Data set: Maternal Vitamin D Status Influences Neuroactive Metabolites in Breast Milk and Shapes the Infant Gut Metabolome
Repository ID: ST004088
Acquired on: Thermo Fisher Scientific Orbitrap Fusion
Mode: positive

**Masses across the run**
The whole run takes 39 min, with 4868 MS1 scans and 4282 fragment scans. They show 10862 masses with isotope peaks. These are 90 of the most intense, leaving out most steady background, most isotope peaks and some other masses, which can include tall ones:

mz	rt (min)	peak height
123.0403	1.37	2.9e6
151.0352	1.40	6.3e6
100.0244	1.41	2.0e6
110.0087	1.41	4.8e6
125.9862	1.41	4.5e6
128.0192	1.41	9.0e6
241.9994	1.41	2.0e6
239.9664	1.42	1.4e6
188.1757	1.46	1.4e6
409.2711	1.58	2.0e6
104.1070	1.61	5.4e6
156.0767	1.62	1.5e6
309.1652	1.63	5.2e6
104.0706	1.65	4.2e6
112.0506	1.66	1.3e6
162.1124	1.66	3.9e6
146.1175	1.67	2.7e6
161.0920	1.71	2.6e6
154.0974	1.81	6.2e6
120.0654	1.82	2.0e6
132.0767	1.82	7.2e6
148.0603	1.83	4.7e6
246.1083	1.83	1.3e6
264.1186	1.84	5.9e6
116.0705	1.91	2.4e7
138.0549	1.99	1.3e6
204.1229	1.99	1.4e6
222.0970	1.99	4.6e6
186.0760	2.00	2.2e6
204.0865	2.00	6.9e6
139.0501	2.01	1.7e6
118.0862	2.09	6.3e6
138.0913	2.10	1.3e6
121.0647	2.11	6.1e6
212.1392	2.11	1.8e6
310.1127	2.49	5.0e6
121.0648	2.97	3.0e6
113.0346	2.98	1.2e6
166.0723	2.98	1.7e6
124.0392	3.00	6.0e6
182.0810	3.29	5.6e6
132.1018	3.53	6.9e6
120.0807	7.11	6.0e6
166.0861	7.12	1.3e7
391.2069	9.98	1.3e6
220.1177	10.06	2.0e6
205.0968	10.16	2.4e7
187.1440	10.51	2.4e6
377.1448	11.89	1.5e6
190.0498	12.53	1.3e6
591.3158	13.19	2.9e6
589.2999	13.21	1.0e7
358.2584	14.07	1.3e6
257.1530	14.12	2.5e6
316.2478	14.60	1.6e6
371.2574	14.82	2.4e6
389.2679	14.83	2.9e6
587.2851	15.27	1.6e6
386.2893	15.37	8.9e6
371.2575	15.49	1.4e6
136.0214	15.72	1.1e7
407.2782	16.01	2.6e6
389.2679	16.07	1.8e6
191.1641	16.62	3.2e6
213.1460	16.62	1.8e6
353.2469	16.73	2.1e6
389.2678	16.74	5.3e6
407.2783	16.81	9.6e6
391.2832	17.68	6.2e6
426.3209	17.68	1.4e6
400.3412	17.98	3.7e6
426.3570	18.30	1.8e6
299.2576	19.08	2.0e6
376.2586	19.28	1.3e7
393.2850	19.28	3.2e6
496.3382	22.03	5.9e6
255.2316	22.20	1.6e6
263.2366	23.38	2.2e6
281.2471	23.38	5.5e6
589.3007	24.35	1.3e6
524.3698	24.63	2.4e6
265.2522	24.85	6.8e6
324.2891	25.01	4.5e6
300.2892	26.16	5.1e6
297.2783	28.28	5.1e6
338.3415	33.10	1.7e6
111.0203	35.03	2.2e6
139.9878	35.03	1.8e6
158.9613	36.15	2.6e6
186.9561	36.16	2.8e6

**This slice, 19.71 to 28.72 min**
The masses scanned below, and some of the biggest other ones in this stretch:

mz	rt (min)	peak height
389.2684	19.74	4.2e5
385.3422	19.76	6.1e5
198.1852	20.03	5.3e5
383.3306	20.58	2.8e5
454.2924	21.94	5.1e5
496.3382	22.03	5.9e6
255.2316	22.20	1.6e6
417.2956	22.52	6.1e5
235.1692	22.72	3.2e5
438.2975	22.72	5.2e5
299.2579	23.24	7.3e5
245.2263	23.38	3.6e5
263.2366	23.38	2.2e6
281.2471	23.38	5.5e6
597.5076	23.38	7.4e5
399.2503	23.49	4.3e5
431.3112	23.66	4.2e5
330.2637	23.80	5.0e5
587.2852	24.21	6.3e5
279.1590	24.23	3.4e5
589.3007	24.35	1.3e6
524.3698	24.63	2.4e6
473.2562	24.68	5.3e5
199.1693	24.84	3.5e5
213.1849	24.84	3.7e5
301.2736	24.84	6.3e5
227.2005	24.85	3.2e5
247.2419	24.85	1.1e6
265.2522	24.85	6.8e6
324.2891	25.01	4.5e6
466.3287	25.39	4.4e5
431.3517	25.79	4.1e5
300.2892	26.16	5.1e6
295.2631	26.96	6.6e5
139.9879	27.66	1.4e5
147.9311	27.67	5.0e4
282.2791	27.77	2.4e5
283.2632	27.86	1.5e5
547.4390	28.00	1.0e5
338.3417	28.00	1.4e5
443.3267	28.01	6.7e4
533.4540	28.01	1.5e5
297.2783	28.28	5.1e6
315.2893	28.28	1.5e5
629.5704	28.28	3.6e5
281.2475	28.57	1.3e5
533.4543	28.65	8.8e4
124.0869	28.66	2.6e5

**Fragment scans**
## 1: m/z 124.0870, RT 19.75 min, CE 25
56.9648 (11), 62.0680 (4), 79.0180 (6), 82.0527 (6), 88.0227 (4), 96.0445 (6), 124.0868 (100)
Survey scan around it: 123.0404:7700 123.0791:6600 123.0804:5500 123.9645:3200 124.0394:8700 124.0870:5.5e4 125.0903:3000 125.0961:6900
Ion formula probably C6H10N3+. A better scan would help confirm this.

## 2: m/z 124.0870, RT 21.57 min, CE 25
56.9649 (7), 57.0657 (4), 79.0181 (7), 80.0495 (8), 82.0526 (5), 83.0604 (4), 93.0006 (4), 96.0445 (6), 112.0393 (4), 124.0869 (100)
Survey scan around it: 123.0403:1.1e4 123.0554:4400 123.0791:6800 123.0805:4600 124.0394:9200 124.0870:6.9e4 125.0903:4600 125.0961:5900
Ion formula probably C6H10N3+.

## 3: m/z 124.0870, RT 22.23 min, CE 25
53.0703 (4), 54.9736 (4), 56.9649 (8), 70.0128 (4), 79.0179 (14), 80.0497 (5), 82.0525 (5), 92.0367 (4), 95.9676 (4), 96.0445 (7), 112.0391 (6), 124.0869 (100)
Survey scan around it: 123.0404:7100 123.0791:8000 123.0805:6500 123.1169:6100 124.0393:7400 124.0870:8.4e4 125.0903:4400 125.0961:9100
Ion formula probably C6H10N3+. A better scan would help confirm this.

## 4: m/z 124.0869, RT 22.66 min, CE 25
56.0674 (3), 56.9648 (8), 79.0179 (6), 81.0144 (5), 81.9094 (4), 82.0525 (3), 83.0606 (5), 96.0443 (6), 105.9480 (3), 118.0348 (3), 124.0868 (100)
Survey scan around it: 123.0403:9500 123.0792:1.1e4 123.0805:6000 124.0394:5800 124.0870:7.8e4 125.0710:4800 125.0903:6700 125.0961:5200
Ion formula probably C6H10N3+. A better scan would help confirm this.

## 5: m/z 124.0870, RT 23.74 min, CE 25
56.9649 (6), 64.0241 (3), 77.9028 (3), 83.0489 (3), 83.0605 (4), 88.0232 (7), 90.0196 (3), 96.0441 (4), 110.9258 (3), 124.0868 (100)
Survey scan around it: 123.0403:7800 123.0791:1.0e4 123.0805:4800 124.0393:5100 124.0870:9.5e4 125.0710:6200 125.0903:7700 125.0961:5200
Ion formula C6H10N3+; adduct and structure open. A better scan would help confirm this.

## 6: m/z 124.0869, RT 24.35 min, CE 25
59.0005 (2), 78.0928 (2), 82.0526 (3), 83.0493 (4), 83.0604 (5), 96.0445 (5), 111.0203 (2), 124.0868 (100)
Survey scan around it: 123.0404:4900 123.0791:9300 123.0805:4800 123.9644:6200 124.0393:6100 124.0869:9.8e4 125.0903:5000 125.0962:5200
Ion formula probably C6H10N3+.

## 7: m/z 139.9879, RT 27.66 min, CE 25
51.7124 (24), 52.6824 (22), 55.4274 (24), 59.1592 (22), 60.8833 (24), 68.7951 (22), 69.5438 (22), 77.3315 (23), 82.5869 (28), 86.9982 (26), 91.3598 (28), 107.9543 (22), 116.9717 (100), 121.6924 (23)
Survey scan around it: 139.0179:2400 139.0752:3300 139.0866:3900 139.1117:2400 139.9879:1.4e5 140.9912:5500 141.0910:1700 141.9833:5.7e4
Reads as inorganic or metal-containing ion. A better scan would help confirm this.

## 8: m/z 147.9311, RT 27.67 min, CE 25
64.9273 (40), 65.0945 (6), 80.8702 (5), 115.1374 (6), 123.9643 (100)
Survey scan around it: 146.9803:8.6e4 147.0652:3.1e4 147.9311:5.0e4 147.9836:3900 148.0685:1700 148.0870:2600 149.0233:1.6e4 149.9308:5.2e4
Reads as inorganic or metal-containing ion.

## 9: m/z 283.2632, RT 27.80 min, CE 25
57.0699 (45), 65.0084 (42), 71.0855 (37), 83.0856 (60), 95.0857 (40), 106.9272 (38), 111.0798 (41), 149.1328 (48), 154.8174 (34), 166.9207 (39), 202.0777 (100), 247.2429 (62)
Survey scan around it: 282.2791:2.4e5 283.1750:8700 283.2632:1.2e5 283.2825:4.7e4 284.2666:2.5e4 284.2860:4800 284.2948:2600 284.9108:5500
Ion formula probably C18H35O2+.
Structure candidates, most likely first:
  10(S)-Hydroxyoctadecanoic acid, CCCCCCCCC(O)CCCCCCCCC(=O)O as [M+H-H2O]+: 13%
  5-tetradecyloxolan-2-one, CCCCCCCCCCCCCCC1CCC(=O)O1 as [M+H]+: 6%
  2-hydroxyoctadecanoate, CCCCCCCCCCCCCCCCC(O)C(=O)O as [M+H-H2O]+: 3%
  not listed: 78%
Peak assignments:
  57.0699 C4H9+
  71.0855 C5H11+
  83.0856 C6H11+
  95.0857 C7H11+
  111.0798 C7H11O+
  149.1328 C11H17+
  247.2429 C18H31+ (2 H2O lost)

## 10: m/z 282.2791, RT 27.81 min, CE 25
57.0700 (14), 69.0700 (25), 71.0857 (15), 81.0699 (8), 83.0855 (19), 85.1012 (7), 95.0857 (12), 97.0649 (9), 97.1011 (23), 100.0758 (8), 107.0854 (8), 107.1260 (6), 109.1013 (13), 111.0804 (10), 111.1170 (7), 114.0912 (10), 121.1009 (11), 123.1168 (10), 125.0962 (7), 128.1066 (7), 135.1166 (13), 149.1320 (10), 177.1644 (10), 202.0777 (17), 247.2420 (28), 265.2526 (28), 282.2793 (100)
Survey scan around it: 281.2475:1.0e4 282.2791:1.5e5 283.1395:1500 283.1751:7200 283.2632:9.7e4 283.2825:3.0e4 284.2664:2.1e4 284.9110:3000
Tentatively the lipid FA 18:1 amide (C18H35NO, [M+H]+).
Peak assignments:
  57.0700 C4H9+
  69.0700 C5H9+
  71.0857 C5H11+
  81.0699 C6H9+
  83.0855 C6H11+
  85.1012 C6H13+
  95.0857 C7H11+
  97.0649 C6H9O+
  97.1011 C7H13+
  100.0758 C5H10NO+
  107.0854 C8H11+
  109.1013 C8H13+
  111.0804 C7H11O+
  111.1170 C8H15+
  114.0912 C6H12NO+
  121.1009 C9H13+
  123.1168 C9H15+
  125.0962 C8H13O+
  128.1066 C7H14NO+
  135.1166 C10H15+
  149.1320 C11H17+
  247.2420 C18H31+ (H2O + NH3 lost)
  265.2526 C18H33O+ (NH3 lost)
  282.2793 precursor

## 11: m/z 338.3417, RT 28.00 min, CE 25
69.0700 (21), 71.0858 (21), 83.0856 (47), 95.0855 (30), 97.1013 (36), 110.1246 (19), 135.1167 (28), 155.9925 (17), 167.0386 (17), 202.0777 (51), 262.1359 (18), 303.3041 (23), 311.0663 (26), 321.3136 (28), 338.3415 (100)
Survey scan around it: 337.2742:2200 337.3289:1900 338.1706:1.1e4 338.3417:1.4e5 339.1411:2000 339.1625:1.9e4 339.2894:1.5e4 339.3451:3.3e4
Ion formula C22H44NO+; adduct and structure open.
Peak assignments:
  69.0700 C5H9+
  71.0858 C5H11+
  83.0856 C6H11+
  95.0855 C7H11+
  97.1013 C7H13+
  135.1167 C10H15+
  303.3041 C22H39+ (H2O + NH3 lost)
  338.3415 precursor

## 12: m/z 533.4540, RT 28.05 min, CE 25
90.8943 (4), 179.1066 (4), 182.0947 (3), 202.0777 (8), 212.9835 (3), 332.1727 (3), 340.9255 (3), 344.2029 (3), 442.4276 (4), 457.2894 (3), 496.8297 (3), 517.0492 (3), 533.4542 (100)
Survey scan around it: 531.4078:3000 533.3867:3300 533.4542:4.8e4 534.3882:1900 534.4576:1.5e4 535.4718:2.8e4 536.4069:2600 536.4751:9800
Ion formula C32H62NaO4+; adduct and structure open. This ion alone may not settle the call.

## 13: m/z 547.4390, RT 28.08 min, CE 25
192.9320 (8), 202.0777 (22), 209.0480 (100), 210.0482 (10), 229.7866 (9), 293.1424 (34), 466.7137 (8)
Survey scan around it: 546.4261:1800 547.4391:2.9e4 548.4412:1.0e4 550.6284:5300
Ranked ion formulas (unconfirmed): C31H63O5S+, score 0.21. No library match.

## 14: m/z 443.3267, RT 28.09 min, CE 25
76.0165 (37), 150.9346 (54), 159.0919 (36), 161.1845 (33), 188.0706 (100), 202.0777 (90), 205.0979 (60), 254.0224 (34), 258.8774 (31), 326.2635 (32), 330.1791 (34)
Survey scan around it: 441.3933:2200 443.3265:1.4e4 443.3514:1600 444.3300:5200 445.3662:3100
Ion C27H43N2O3+, likely [M+H]+ of C27H42N2O3; structure open.
Structure candidates for C27H42N2O3 [M+H]+, most likely first:
  C16:0 N-Acyl Tryptophan, CCCCCCCCCCCCCCCC(=O)NC(Cc1c[nH]c2ccccc12)C(=O)O: 37%
  not listed: 63%
Peak assignments:
  159.0919 C10H11N2+
  188.0706 C11H10NO2+
  205.0979 C11H13N2O2+

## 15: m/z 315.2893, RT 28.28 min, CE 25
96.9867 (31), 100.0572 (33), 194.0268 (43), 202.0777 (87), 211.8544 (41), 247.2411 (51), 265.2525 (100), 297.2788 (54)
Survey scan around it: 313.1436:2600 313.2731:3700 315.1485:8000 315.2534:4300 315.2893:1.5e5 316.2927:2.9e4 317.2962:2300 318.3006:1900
Ion formula C19H39O3+; adduct and structure open. Some main peaks are unassigned, so the spectrum may be mixed.

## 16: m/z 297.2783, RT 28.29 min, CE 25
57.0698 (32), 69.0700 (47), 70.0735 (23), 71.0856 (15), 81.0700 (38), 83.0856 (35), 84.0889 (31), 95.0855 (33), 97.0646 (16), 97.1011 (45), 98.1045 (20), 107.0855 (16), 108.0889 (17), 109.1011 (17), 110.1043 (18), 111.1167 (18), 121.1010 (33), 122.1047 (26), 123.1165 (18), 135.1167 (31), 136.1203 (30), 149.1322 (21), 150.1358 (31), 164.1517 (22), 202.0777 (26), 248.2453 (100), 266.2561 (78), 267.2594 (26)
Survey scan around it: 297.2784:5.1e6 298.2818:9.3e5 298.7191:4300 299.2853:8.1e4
Ion formula C19H37O2+; adduct and structure open. Some main peaks are unassigned, so the spectrum may be mixed.

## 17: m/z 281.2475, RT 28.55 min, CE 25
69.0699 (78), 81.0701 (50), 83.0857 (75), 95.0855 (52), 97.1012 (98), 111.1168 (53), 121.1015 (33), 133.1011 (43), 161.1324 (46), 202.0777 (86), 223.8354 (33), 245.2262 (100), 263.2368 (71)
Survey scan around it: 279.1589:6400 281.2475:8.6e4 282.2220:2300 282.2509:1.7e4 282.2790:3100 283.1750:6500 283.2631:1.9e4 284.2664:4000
Ion C18H33O2+, likely [M+H]+ of C18H32O2; structure open.
Structure candidates for C18H32O2 [M+H]+, most likely first:
  1-oxacyclononadec-8-en-2-one, O=C1CCCCCC=CCCCCCCCCCCO1: 11%
  not listed: 89%
Peak assignments:
  69.0699 C5H9+
  81.0701 C6H9+
  83.0857 C6H11+
  95.0855 C7H11+
  97.1012 C7H13+
  111.1168 C8H15+
  121.1015 C9H13+
  133.1011 C10H13+
  245.2262 C18H29+ (2 H2O lost)
  263.2368 C18H31O+ (H2O lost)

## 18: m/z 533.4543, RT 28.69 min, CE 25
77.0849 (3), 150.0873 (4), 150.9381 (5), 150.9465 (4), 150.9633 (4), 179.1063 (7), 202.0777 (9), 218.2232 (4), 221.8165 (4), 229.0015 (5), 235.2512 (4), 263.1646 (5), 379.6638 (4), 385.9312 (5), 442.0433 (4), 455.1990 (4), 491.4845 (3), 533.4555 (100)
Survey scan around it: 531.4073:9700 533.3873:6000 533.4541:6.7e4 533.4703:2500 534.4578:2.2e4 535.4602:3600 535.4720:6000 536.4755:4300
Ion formula C32H62NaO4+; adduct and structure open. This ion alone may not settle the call.

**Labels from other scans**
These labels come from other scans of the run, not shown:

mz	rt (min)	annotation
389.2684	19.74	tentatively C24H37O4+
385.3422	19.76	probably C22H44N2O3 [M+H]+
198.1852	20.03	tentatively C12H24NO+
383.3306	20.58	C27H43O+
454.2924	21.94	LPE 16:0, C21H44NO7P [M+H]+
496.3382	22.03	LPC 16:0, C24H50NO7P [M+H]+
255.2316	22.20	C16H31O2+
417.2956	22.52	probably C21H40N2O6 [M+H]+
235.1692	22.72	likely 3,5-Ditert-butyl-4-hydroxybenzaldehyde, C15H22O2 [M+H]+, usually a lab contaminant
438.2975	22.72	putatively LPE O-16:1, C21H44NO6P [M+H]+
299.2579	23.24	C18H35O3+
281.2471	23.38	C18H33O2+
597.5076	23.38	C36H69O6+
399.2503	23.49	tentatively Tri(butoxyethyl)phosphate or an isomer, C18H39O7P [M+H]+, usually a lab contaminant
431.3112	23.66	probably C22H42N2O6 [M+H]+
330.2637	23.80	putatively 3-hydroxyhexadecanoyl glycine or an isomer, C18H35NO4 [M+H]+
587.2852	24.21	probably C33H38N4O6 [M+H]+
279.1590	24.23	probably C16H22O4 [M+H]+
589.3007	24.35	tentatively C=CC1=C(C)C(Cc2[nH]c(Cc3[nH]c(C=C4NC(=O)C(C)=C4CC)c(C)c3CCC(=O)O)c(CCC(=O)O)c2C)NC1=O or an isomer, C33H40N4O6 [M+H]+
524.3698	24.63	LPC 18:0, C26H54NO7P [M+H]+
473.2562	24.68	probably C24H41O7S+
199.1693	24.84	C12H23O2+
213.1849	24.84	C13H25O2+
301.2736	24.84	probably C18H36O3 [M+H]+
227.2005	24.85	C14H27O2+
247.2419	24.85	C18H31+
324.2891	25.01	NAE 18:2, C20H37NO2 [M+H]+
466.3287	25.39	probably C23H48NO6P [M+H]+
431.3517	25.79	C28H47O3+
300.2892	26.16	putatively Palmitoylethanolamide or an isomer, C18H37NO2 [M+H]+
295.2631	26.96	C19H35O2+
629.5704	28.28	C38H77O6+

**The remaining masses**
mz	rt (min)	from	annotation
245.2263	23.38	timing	probably [M+H-2H2O]+ of the molecule that gives 281.2471 (C18H32O2)
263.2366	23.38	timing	probably [M+H-H2O]+ of the molecule that gives 281.2471 (C18H32O2)
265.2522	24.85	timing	probably [M+H-2H2O]+ of the molecule that gives 301.2736 (C18H36O3)
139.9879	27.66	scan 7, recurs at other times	probably an inorganic or metal-containing ion (perhaps background, or a peak's tail)
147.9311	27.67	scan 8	probably an inorganic or metal-containing ion
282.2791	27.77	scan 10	tentatively FA 18:1 amide, C18H35NO [M+H]+, usually a lab contaminant
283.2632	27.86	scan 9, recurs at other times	tentatively C18H35O2+ (perhaps background, or a peak's tail)
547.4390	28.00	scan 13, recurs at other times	unassigned (perhaps background, or a peak's tail)
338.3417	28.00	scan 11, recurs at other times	C22H44NO+ (perhaps background, or a peak's tail)
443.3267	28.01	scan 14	probably C27H42N2O3 [M+H]+
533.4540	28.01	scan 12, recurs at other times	probably C32H62NaO4+ (perhaps background, or a peak's tail)
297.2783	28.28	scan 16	probably C19H37O2+ (the spectrum may be mixed)
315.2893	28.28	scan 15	probably C19H39O3+ (the spectrum may be mixed)
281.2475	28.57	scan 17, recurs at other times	probably C18H32O2 [M+H]+ (perhaps background, or a peak's tail)
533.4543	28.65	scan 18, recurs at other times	probably C32H62NaO4+ (perhaps background, or a peak's tail)
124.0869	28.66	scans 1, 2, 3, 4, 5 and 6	tentatively C6H10N3+

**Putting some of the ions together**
- At 23.38 min, 3 masses probably come from one molecule, C18H32O2: 281.2471 [M+H]+, 263.2366 [M+H-H2O]+ and 245.2263 [M+H-2H2O]+.
- At 24.84 min, 2 masses probably come from one molecule, C18H36O3: 301.2736 [M+H]+ and 265.2522 [M+H-2H2O]+.